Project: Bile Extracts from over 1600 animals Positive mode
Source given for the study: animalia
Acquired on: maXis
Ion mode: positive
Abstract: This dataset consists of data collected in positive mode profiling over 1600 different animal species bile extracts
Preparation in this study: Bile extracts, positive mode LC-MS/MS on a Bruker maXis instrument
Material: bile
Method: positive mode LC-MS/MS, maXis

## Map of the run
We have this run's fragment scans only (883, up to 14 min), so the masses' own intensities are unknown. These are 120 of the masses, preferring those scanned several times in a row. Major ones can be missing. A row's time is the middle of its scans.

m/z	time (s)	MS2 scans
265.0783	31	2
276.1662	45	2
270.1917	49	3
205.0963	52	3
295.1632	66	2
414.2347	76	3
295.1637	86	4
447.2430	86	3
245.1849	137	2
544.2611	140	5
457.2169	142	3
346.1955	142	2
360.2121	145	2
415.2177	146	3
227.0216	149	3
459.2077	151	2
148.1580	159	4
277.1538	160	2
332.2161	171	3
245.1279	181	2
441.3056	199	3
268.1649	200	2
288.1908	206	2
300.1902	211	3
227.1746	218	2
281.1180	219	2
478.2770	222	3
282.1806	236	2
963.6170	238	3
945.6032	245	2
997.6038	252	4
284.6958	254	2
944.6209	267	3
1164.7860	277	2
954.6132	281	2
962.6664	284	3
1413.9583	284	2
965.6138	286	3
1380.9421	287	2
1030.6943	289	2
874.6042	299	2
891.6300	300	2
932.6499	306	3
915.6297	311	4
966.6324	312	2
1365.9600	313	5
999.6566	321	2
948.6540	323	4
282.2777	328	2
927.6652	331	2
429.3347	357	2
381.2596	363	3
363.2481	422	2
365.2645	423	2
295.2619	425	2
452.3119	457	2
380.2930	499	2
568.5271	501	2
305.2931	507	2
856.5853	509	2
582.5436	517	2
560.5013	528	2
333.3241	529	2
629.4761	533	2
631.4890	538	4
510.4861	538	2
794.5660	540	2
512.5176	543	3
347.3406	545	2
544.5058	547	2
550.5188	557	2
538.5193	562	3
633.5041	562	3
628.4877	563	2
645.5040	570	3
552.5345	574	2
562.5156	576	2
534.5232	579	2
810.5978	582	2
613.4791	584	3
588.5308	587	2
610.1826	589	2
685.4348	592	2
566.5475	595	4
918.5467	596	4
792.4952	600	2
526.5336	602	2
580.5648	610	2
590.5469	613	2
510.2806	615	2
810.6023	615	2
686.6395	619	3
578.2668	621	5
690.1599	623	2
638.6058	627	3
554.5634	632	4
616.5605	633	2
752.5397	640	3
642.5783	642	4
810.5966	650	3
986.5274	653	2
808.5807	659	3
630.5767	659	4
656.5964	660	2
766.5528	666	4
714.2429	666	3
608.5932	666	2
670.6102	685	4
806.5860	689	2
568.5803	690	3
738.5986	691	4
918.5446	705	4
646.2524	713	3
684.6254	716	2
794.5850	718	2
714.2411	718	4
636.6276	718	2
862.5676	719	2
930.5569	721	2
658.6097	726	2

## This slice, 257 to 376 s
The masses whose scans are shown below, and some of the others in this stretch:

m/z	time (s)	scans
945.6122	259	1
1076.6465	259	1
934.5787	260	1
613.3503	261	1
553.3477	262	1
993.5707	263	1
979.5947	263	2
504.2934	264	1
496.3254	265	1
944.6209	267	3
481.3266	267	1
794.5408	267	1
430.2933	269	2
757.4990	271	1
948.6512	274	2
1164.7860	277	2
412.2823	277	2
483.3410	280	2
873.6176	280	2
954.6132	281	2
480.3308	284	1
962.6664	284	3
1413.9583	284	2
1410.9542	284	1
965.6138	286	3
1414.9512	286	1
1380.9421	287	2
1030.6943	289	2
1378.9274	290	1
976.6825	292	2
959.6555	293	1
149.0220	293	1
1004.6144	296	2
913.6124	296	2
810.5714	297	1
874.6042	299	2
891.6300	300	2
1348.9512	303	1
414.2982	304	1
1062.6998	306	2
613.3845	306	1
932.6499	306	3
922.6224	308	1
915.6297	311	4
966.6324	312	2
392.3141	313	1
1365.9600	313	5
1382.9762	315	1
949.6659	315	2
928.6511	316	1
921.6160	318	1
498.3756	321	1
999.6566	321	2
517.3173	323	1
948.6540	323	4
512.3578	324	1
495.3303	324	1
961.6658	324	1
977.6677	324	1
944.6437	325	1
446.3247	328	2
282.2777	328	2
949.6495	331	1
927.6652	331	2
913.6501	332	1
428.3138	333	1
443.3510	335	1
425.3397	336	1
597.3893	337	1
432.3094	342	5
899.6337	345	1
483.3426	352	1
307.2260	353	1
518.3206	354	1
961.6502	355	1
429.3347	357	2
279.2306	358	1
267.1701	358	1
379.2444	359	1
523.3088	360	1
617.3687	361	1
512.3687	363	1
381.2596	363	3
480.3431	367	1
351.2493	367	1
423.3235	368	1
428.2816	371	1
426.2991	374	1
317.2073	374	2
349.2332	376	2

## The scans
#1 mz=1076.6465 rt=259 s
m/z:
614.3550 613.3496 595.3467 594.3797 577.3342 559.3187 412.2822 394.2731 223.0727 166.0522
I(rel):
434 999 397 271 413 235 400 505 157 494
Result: Best ion formula, uncertain: C54H98N3O14S2+. Another ion of the same compound would help confirm this.
Peaks: 166.0522 C5H12NO3S+

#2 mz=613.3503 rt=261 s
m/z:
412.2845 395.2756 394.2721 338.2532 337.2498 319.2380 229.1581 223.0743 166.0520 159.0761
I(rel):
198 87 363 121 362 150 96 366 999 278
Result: Best ion formula, uncertain: C29H54N2NaO8S+. Another ion of the same compound would help confirm this.
Peaks: 166.0520 C5H12NO3S+; 229.1581 C16H21O+

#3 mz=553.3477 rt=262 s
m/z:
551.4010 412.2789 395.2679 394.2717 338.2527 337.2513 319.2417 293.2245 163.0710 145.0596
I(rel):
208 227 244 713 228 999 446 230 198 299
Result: Level 3: related to the [M+H]+ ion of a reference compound, CC(CCC(=O)NCC(=O)NCC(=O)O)C1CCC2C3C(O)CC4CC(O)CCC4(C)C3CC(O)C12C, with +CH2O (+30.0106 Da). Ion C29H49N2O8+, neutral C29H48N2O8. The scaffold is a hypothesis.
Peaks: 163.0710 C5H11N2O4+; 293.2245 C22H29+; 394.2717 C26H36NO2+

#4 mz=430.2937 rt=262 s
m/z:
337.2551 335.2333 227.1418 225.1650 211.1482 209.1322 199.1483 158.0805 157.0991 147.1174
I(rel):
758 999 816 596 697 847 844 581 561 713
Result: The ion is C26H40NO4+. Likely class: Steroids and steroid derivatives.
Peaks: 147.1174 C11H15+; 157.0991 C12H13+; 158.0805 C7H12NO3+; 199.1483 C15H19+; 209.1322 C16H17+; 211.1482 C16H19+; 227.1418 C16H19O+; 335.2333 C24H31O+

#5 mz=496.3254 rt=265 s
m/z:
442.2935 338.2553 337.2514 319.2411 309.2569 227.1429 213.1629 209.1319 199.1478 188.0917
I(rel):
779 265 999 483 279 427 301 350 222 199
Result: Level 2: Ser-CA | C27H45NO7 | [M+H]+ | CC(CCC(=O)NC(CO)C(=O)O)C1CCC2C3C(O)CC4CC(O)CCC4(C)C3CC(O)C12C.
Peaks: 188.0917 C8H14NO4+ from *C(C)CCC(=O)NC(CO)C(=O)O; 199.1478 C15H19+; 209.1319 C16H17+; 213.1629 C16H21+; 227.1429 C16H19O+; 319.2411 C24H31+; 337.2514 C24H33O+; 442.2935 C27H40NO4+ (loss of 3 H2O)

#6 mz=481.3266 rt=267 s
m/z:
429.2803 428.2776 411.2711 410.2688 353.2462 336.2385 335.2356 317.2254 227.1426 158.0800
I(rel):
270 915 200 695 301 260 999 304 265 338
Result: Tentatively 7-oxo-glycodeoxycholate, CC(CCC(=O)NCC(=O)O)C1CCC2C3C(=O)CC4CC(O)CCC4(C)C3CC(O)C12C (C26H41NO6, [M+NH4]+). Likely class: Steroids and steroid derivatives.
Peaks: 158.0800 C7H12NO3+; 227.1426 C16H19O+; 317.2254 C24H29+; 335.2356 C24H31O+; 353.2462 C24H33O2+; 410.2688 C26H36NO3+; 428.2776 C26H38NO4+ (loss of 2 H2O + NH3)
Possible structures for C26H41NO6 [M+NH4]+ (probability): 7-oxo-glycodeoxycholate, CC(CCC(=O)NCC(=O)O)C1CCC2C3C(=O)CC4CC(O)CCC4(C)C3CC(O)C12C: 64%; something else: 36%

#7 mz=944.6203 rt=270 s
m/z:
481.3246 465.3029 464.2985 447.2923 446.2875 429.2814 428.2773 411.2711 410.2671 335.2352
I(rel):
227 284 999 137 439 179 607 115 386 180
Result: Elutes with scan 6, and the two masses fit one molecule, C26H41NO6, as [M+NH4]+ there and [2M+NH4]+ here. So this ion is probably C52H86N3O12+.
Peaks: 335.2352 C24H31O+; 410.2671 C26H36NO3+; 428.2773 C26H38NO4+; 464.2985 C26H42NO6+

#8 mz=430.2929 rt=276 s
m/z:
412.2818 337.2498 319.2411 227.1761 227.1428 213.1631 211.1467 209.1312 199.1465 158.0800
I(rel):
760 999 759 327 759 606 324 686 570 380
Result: The ion is C26H40NO4+. Likely class: Steroids and steroid derivatives.
Peaks: 158.0800 C7H12NO3+; 199.1465 C15H19+; 209.1312 C16H17+; 211.1467 C16H19+; 213.1631 C16H21+; 227.1428 C16H19O+; 227.1761 C17H23+; 319.2411 C24H31+; 337.2498 C24H33O+ (loss of C2H7NO3); 412.2818 C26H38NO3+ (loss of H2O)

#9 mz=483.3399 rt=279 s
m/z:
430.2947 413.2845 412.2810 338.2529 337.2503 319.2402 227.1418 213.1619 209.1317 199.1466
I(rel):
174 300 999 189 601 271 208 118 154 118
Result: [M+NH4]+ of glycocholic acid (C26H43NO6); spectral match. CC(CCC(=O)NCC(=O)O)C1CCC2C3C(O)CC4CC(O)CCC4(C)C3CC(O)C12C. (Steroids and steroid derivatives).
Peaks: 199.1466 C15H19+; 209.1317 C16H17+; 213.1619 C16H21+; 227.1418 C16H19O+; 319.2402 C24H31+; 337.2503 C24H33O+; 412.2810 C26H38NO3+; 430.2947 C26H40NO4+ (loss of 2 H2O + NH3)

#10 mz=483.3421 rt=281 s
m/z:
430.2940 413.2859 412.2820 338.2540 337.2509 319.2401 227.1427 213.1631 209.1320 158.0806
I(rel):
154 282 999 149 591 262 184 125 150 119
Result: glycocholic acid, C26H43NO6, [M+NH4]+, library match (level 2). SMILES CC(CCC(=O)NCC(=O)O)C1CCC2C3C(O)CC4CC(O)CCC4(C)C3CC(O)C12C. Belongs to Steroids and steroid derivatives.
Peaks: 158.0806 C7H12NO3+ from *C(C)CCC(=O)NCC(=O)O; 209.1320 C16H17+; 213.1631 C16H21+; 227.1427 C16H19O+; 319.2401 C24H31+; 337.2509 C24H33O+; 412.2820 C26H38NO3+; 430.2940 C26H40NO4+ (loss of 2 H2O + NH3)

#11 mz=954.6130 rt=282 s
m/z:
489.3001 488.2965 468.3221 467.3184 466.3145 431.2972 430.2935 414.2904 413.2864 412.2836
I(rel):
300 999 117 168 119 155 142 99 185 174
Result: Best ion formula, uncertain: C52H86N2NaO12+. What was isolated is the M+1 isotope of that ion.

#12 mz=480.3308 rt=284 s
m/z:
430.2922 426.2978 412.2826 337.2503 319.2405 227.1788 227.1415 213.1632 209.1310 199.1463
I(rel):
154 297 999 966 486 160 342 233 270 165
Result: The ion is C27H46NO6+. Likely class: Steroids and steroid derivatives.
Peaks: 199.1463 C15H19+; 209.1310 C16H17+; 213.1632 C16H21+; 227.1415 C16H19O+; 227.1788 C17H23+; 319.2405 C24H31+; 337.2503 C24H33O+; 412.2826 C26H38NO3+; 426.2978 C27H40NO3+ (loss of 3 H2O); 430.2922 C26H40NO4+

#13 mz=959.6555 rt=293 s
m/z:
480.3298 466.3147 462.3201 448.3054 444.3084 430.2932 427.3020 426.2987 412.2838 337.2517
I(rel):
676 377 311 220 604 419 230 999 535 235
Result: The ion is C54H91N2O12+. Likely class: Steroids and steroid derivatives.
Peaks: 337.2517 C24H33O+; 412.2838 C26H38NO3+; 426.2987 C27H40NO3+; 430.2932 C26H40NO4+; 444.3084 C27H42NO4+; 462.3201 C27H44NO5+; 466.3147 C26H44NO6+; 480.3298 C27H46NO6+

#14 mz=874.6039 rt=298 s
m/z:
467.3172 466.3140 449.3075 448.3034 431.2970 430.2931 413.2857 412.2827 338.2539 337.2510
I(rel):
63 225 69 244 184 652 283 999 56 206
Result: The ion is C50H84NO11+. Another ion of the same compound would help confirm this.
Peaks: 337.2510 C24H33O+; 412.2827 C26H38NO3+; 430.2931 C26H40NO4+; 448.3034 C26H42NO5+; 466.3140 C26H44NO6+

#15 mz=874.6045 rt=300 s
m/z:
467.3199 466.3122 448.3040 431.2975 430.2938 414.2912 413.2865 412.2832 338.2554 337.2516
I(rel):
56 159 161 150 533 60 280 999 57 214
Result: The ion is C50H84NO11+. Another ion of the same compound would help confirm this.
Peaks: 337.2516 C24H33O+; 412.2832 C26H38NO3+; 430.2938 C26H40NO4+; 448.3040 C26H42NO5+; 466.3122 C26H44NO6+; 467.3199 C23H47O9+

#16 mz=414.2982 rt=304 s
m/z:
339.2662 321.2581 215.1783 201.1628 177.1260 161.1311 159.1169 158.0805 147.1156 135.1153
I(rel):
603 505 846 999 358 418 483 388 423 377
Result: The ion is C26H40NO3+. Likely class: Steroids and steroid derivatives.
Peaks: 135.1153 C10H15+; 147.1156 C11H15+; 158.0805 C7H12NO3+; 159.1169 C12H15+; 161.1311 C12H17+; 177.1260 C12H17O+; 201.1628 C15H21+; 215.1783 C16H23+; 321.2581 C24H33+ (loss of C2H7NO3); 339.2662 C24H35O+ (loss of C2H5NO2)

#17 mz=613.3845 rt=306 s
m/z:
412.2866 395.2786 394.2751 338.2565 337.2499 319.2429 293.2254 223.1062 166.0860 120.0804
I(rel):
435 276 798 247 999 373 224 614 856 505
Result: Ion C35H53N2O7+, likely [M+H]+ of C35H52N2O7; structure open. Likely class: Steroids and steroid derivatives.
Peaks: 120.0804 C8H10N+; 166.0860 C9H12NO2+; 223.1062 C11H15N2O3+; 293.2254 C22H29+; 337.2499 C24H33O+
Possible structures for C35H52N2O7 [M+H]+ (probability): CC(CCC(=O)NCC(=O)NC(Cc1ccccc1)C(=O)O)C1CCC2C3C(O)CC4CC(O)CCC4(C)C3CC(O)C12C (in silico): 21%; something else: 79%

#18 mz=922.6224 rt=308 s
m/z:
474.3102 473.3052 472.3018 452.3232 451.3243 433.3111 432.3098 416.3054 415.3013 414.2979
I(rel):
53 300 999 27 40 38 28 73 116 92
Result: Best ion formula, uncertain: C52H86N2NaO10+. What was isolated is the M+1 isotope of that ion.

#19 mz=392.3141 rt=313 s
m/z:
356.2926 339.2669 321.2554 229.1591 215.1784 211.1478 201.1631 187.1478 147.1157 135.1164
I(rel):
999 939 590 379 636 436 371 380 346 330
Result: The ion is C24H42NO3+. Likely class: Steroids and steroid derivatives.
Peaks: 135.1164 C10H15+; 147.1157 C11H15+; 187.1478 C14H19+; 201.1631 C15H21+; 211.1478 C16H19+; 215.1784 C16H23+; 321.2554 C24H33+; 339.2669 C24H35O+ (loss of 2 H2O + NH3); 356.2926 C24H38NO+ (loss of 2 H2O)

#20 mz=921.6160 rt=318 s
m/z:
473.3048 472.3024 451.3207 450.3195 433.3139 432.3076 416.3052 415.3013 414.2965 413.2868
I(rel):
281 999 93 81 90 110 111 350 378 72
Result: The ion is C52H86N2NaO10+. Another ion of the same compound would help confirm this.

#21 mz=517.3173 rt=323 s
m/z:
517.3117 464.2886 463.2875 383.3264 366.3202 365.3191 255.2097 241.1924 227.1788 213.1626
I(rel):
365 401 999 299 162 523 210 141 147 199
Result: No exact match. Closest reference: 5beta-Cholestane-3alpha,7alpha,12alpha,26-tetrol, CC(CO)CCCC(C)C1CCC2C3C(O)CC4CC(O)CCC4(C)C3CC(O)C12C ([M+H]+ 437.3625), shifted by +79.9568 (+O3S). So [M+H]+ of C27H48O7S. The link is tentative.
Peaks: 213.1626 C16H21+; 227.1788 C17H23+; 241.1924 C18H25+; 255.2097 C19H27+; 365.3191 C24H45S+; 463.2875 C27H43O4S+ (loss of 3 H2O); 517.3117 C27H49O7S+ (precursor)

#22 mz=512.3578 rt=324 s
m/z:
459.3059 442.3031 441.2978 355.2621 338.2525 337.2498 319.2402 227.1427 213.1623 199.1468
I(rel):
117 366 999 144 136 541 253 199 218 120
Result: Tentatively CCOC(=O)COC(=O)CCC(C)C1CCC2C3C(O)CC4CC(O)CCC4(C)C3CC(O)C12C or a related isomer (C28H46O7, [M+NH4]+). Likely class: Steroids and steroid derivatives.
Peaks: 199.1468 C15H19+; 213.1623 C16H21+; 227.1427 C16H19O+; 441.2978 C28H41O4+; 459.3059 C28H43O5+ (loss of 2 H2O + NH3)
Possible structures for C28H46O7 [M+NH4]+ (probability): CCOC(=O)COC(=O)CCC(C)C1CCC2C3C(O)CC4CC(O)CCC4(C)C3CC(O)C12C: 32%; CC(CCCOC(=O)CCC(=O)O)C1CCC2C3C(O)CC4CC(O)CCC4(C)C3CC(O)C12C: 4%; something else: 64%

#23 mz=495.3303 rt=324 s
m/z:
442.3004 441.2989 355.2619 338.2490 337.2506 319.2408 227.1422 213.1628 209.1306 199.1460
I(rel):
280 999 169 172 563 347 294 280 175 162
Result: Appears at about the same time as scan 22, and the two masses fit one molecule, C28H46O7, as [M+NH4]+ there and [M+H]+ here. Tentatively CCOC(=O)COC(=O)CCC(C)C1CCC2C3C(O)CC4CC(O)CCC4(C)C3CC(O)C12C (C28H46O7, [M+H]+). Likely class: Steroids and steroid derivatives.
Peaks: 199.1460 C15H19+; 209.1306 C16H17+; 213.1628 C16H21+; 227.1422 C16H19O+; 441.2989 C28H41O4+ (loss of 3 H2O)
Possible structures for C28H46O7 [M+H]+ (probability): CCOC(=O)COC(=O)CCC(C)C1CCC2C3C(O)CC4CC(O)CCC4(C)C3CC(O)C12C: 55%; CC(CCCOC(=O)CCC(=O)O)C1CCC2C3C(O)CC4CC(O)CCC4(C)C3CC(O)C12C: 4%; CCOC(=O)OC1CCC2(C)C(C1)CC(O)C1C2CC(O)C2(C)C(C(C)CCC(=O)OC)CCC12: 4%; something else: 37%

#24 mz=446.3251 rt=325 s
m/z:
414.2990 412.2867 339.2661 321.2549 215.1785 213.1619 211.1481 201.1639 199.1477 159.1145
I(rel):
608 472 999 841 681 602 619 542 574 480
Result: The ion is C27H44NO4+. Likely class: Steroids and steroid derivatives.
Peaks: 159.1145 C12H15+; 199.1477 C15H19+; 201.1639 C15H21+; 211.1481 C16H19+; 213.1619 C16H21+; 215.1785 C16H23+; 321.2549 C24H33+; 339.2661 C24H35O+; 414.2990 C26H40NO3+ (loss of CH4O)

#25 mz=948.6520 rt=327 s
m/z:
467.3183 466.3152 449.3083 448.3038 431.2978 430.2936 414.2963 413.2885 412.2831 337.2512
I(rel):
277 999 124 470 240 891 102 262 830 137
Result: The ion is C52H90N3O12+. Likely class: Steroids and steroid derivatives. Another ion of the same compound would help confirm this.
Peaks: 337.2512 C24H33O+; 412.2831 C26H38NO3+; 430.2936 C26H40NO4+; 448.3038 C26H42NO5+

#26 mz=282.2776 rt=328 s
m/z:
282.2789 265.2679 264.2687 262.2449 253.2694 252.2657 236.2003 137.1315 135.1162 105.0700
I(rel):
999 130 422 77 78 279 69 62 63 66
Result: The ion is C18H36NO+.
Peaks: 105.0700 C8H9+; 135.1162 C10H15+; 137.1315 C10H17+; 252.2657 C17H34N+ (loss of CH2O); 264.2687 C18H34N+ (loss of H2O); 282.2789 C18H36NO+ (precursor)

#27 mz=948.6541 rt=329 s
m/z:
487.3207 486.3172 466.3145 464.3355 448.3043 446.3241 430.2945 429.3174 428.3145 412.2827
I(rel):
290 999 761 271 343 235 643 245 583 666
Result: The ion is C52H90N3O12+. Another ion of the same compound would help confirm this.
Peaks: 412.2827 C26H38NO3+; 428.3145 C27H42NO3+; 430.2945 C26H40NO4+; 446.3241 C27H44NO4+; 448.3043 C26H42NO5+; 464.3355 C27H46NO5+

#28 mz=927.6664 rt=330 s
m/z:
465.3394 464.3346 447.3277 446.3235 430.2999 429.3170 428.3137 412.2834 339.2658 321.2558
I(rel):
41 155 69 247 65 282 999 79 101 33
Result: The ion is C54H91N2O10+. Likely class: Steroids and steroid derivatives.
Peaks: 339.2658 C24H35O+; 412.2834 C26H38NO3+; 428.3137 C27H42NO3+; 446.3235 C27H44NO4+; 464.3346 C27H46NO5+
Possible structures for C27H45NO5 [2M+H]+ (probability): COC(=O)CNC(=O)CCC(C)C1CCC2C3C(O)CC4CC(O)CCC4(C)C3CCC12C: 13%; Sarcoursodeoxycholic acid, CC(CCC(=O)N(C)CC(=O)O)C1CCC2C3C(O)CC4CC(O)CCC4(C)C3CCC12C: 10%; Ala-HDCA, CC(NC(=O)CCC(C)C1CCC2C3CC(O)C4CC(O)CCC4(C)C3CCC12C)C(=O)O (in silico): 7%; Alanine conjugated chenodeoxycholic acid, CC(NC(=O)CCC(C)C1CCC2C3C(O)CC4CC(O)CCC4(C)C3CCC12C)C(=O)O: 5%; something else: 65%

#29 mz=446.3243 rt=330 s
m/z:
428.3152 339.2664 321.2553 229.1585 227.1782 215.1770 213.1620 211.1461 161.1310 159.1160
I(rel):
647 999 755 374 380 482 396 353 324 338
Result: The ion is C27H44NO4+.
Peaks: 159.1160 C12H15+; 161.1310 C12H17+; 211.1461 C16H19+; 213.1620 C16H21+; 215.1770 C16H23+; 227.1782 C17H23+; 229.1585 C16H21O+; 321.2553 C24H33+; 339.2664 C24H35O+; 428.3152 C27H42NO3+ (loss of H2O)

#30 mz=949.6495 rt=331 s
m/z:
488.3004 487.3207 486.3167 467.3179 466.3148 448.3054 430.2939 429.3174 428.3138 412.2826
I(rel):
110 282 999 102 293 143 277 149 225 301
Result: The ion is C54H90N2NaO10+. Likely class: Steroids and steroid derivatives.

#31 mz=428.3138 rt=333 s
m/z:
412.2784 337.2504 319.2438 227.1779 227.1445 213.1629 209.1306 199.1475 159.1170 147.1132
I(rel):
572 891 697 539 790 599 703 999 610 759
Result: The ion is C27H42NO3+.
Peaks: 159.1170 C12H15+; 199.1475 C15H19+; 209.1306 C16H17+; 213.1629 C16H21+; 227.1779 C17H23+; 337.2504 C24H33O+ (loss of C3H9NO2); 412.2784 C26H38NO3+ (loss of CH4)

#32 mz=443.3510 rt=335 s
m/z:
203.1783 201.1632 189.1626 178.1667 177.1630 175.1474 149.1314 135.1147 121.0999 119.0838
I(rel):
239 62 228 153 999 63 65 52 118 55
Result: Ion C29H47O3+, likely [M+H]+ of C29H46O3; structure open. Likely class: Prenol lipids.
Peaks: 119.0838 C9H11+; 121.0999 C9H13+; 135.1147 C10H15+; 149.1314 C11H17+; 175.1474 C13H19+; 177.1630 C13H21+; 189.1626 C14H21+; 201.1632 C15H21+; 203.1783 C15H23+

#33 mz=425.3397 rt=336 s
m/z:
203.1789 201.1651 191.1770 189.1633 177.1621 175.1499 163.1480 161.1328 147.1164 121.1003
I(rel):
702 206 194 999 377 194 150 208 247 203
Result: Comes out with scan 32, and together they fit one molecule, C29H46O3, as [M+H]+ there and [M+H-H2O]+ here. So this ion is probably C29H45O2+.
Peaks: 121.1003 C9H13+; 147.1164 C11H15+; 161.1328 C12H17+; 163.1480 C12H19+; 177.1621 C13H21+; 189.1633 C14H21+; 191.1770 C14H23+; 203.1789 C15H23+

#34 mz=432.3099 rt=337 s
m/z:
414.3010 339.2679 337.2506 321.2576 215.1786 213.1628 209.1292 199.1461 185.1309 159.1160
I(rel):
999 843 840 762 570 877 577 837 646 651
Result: The ion is C26H42NO4+.
Peaks: 159.1160 C12H15+; 185.1309 C14H17+; 199.1461 C15H19+; 209.1292 C16H17+; 213.1628 C16H21+; 215.1786 C16H23+; 321.2576 C24H33+; 337.2506 C24H33O+; 339.2679 C24H35O+ (loss of C2H7NO3); 414.3010 C26H40NO3+ (loss of H2O)

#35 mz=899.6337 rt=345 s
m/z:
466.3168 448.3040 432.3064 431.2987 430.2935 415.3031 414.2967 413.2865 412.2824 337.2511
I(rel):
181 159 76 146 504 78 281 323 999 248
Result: The ion is C52H87N2O10+. Likely class: Steroids and steroid derivatives.
Peaks: 337.2511 C24H33O+; 412.2824 C26H38NO3+; 414.2967 C26H40NO3+; 415.3031 C23H43O6+; 430.2935 C26H40NO4+; 432.3064 C26H42NO4+; 448.3040 C26H42NO5+
Possible structures for C26H43NO5 [2M+H]+ (probability): Glycoursodeoxycholic acid, CC(CCC(=O)NCC(=O)O)C1CCC2C3C(O)CC4CC(O)CCC4(C)C3CCC12C: 22%; Glycohyodeoxycholic acid, CC(CCC(=O)NCC(=O)O)C1CCC2C3CC(O)C4CC(O)CCC4(C)C3CCC12C: 17%; something else: 61%

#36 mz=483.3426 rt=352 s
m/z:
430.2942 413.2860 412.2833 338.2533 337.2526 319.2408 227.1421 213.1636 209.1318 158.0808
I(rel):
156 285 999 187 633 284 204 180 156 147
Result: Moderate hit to glycocholic acid, CC(CCC(=O)NCC(=O)O)C1CCC2C3C(O)CC4CC(O)CCC4(C)C3CC(O)C12C; C26H43NO6 as [M+NH4]+. The formula is firmer than the structure. Compound class: Steroids and steroid derivatives.
Peaks: 158.0808 C7H12NO3+; 209.1318 C16H17+; 213.1636 C16H21+; 227.1421 C16H19O+; 319.2408 C24H31+; 337.2526 C24H33O+; 412.2833 C26H38NO3+; 430.2942 C26H40NO4+ (loss of 2 H2O + NH3)

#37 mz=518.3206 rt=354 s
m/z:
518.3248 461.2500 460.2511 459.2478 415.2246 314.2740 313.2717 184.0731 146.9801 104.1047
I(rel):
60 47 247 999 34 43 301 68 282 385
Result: Lipid LPC 16:0 (C24H50NO7P, [M+Na]+); chains and positions are not fixed.
Peaks: 146.9801 C2H5NaO4P+; 313.2717 C19H37O3+; 459.2478 C21H41NaO7P+ (loss of C3H9N)

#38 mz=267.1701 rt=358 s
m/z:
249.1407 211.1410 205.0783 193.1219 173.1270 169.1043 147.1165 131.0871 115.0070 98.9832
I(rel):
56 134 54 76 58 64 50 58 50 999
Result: Ion C12H28O4P+, likely [M+H]+ of C12H27O4P; structure open. Likely class: Organic phosphoric acids and derivatives. A better scan would help confirm this.
Peaks: 98.9832 H4O4P+; 147.1165 C11H15+
Possible structures for C12H27O4P [M+H]+ (probability): Tributyl phosphate, CCCCOP(=O)(OCCCC)OCCCC: 7%; Triisobutyl phosphate, CC(C)COP(=O)(OCC(C)C)OCC(C)C: 3%; something else: 90%

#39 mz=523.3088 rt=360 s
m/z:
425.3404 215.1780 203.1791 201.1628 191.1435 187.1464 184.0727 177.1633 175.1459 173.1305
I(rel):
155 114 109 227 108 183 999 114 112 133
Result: Formula: undetermined. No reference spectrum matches.

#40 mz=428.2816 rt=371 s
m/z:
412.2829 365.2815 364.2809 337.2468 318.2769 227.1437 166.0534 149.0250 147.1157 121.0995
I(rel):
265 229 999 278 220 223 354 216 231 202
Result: Ion C23H42NO4S+, likely [M+H]+ of C23H41NO4S; structure open. Likely class: Carboxylic acids and derivatives. A better scan would help confirm this.
Peaks: 121.0995 C9H13+; 147.1157 C11H15+; 149.0250 C5H9O3S+; 166.0534 C5H12NO3S+; 318.2769 C21H36NO+; 364.2809 C22H38NO3+ (loss of CH4OS)

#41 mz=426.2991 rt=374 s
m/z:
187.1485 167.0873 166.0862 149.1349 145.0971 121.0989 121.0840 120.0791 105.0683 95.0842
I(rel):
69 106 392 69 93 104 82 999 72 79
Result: Ion C27H40NO3+, likely [M+H]+ of C27H39NO3; structure open. Likely class: Carboxylic acids and derivatives.
Peaks: 95.0842 C7H11+; 105.0683 C8H9+; 120.0791 C8H10N+; 166.0862 C9H12NO2+; 187.1485 C14H19+

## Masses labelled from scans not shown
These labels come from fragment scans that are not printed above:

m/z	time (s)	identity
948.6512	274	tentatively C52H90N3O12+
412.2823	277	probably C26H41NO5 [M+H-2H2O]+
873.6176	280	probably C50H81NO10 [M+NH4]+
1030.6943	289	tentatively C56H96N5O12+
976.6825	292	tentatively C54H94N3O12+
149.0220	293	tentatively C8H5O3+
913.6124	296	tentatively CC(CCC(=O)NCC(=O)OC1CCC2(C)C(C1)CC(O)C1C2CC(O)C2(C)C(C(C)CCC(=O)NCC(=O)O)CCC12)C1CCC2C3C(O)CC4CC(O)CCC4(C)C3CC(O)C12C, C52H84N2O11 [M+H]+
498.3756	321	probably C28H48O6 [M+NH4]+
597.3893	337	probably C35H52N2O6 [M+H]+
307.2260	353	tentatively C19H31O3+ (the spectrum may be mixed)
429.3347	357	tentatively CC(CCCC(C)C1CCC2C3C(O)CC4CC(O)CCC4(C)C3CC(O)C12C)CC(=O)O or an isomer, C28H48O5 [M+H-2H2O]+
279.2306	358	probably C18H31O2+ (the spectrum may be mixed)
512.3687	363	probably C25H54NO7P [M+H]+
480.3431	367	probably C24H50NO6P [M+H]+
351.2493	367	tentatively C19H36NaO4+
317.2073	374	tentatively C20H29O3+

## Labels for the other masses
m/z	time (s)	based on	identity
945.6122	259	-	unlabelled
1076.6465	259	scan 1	tentatively C54H98N3O14S2+
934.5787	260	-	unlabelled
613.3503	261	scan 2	tentatively C29H54N2NaO8S+
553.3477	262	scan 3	probably C29H48N2O8 [M+H]+
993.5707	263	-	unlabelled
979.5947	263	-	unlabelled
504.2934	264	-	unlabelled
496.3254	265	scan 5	putatively Ser-CA, C27H45NO7 [M+H]+
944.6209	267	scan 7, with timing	probably [2M+NH4]+ of the molecule that gives 481.3266 (tentatively 7-oxo-glycodeoxycholate)
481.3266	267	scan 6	tentatively 7-oxo-glycodeoxycholate, C26H41NO6 [M+NH4]+
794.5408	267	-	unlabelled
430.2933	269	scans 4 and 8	C26H40NO4+
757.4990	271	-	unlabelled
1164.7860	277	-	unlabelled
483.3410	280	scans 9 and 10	putatively glycocholic acid, C26H43NO6 [M+NH4]+
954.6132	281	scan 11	perhaps an isotope peak of C52H86N2NaO12+
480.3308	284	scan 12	C27H46NO6+
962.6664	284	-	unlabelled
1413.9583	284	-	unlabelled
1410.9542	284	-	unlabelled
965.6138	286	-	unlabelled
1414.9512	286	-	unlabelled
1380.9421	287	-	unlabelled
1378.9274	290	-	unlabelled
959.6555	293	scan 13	C54H91N2O12+
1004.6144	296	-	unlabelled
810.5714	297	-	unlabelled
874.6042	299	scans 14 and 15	probably C50H84NO11+
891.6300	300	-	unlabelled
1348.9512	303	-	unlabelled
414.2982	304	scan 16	C26H40NO3+
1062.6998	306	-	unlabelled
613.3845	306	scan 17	probably C35H52N2O7 [M+H]+
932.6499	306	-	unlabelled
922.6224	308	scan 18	perhaps an isotope peak of C52H86N2NaO10+
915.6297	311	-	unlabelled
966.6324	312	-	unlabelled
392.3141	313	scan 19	C24H42NO3+
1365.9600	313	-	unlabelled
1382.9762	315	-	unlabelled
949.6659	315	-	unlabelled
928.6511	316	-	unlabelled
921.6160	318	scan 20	probably C52H86N2NaO10+
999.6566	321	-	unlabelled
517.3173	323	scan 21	probably C27H48O7S [M+H]+
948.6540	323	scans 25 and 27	probably C52H90N3O12+
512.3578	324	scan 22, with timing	probably [M+NH4]+ of the molecule that gives 495.3303 (C28H46O7)
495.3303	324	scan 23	tentatively CCOC(=O)COC(=O)CCC(C)C1CCC2C3C(O)CC4CC(O)CCC4(C)C3CC(O)C12C, C28H46O7 [M+H]+
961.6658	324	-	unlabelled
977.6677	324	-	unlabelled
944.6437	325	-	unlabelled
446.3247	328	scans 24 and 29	C27H44NO4+
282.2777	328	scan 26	C18H36NO+
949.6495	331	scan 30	C54H90N2NaO10+
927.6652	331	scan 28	C54H91N2O10+
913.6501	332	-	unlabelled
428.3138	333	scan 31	C27H42NO3+
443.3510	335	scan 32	probably C29H46O3 [M+H]+
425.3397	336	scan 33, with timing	probably [M+H-H2O]+ of the molecule that gives 443.3510 (C29H46O3)
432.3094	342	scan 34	C26H42NO4+
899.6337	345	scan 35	C52H87N2O10+
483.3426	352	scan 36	tentatively glycocholic acid or an isomer, C26H43NO6 [M+NH4]+
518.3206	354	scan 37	LPC 16:0, C24H50NO7P [M+Na]+
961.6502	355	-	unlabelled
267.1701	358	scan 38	probably C12H27O4P [M+H]+
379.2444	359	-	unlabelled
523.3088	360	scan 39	unlabelled
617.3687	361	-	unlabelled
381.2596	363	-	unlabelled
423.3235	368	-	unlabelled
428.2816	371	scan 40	probably C23H41NO4S [M+H]+
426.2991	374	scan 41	probably C27H39NO3 [M+H]+
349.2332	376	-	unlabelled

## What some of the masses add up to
- At 267 s, 2 masses probably come from one molecule, tentatively 7-oxo-glycodeoxycholate (C26H41NO6): 481.3266 [M+NH4]+ and 944.6209 [2M+NH4]+.
- At 324 s, 2 masses probably come from one molecule, tentatively CCOC(=O)COC(=O)CCC(C)C1CCC2C3C(O)CC4CC(O)CCC4(C)C3CC(O)C12C (C28H46O7): 495.3303 [M+H]+ and 512.3578 [M+NH4]+.
- At 335 s, 2 masses probably come from one molecule, C29H46O3: 443.3510 [M+H]+ and 425.3397 [M+H-H2O]+.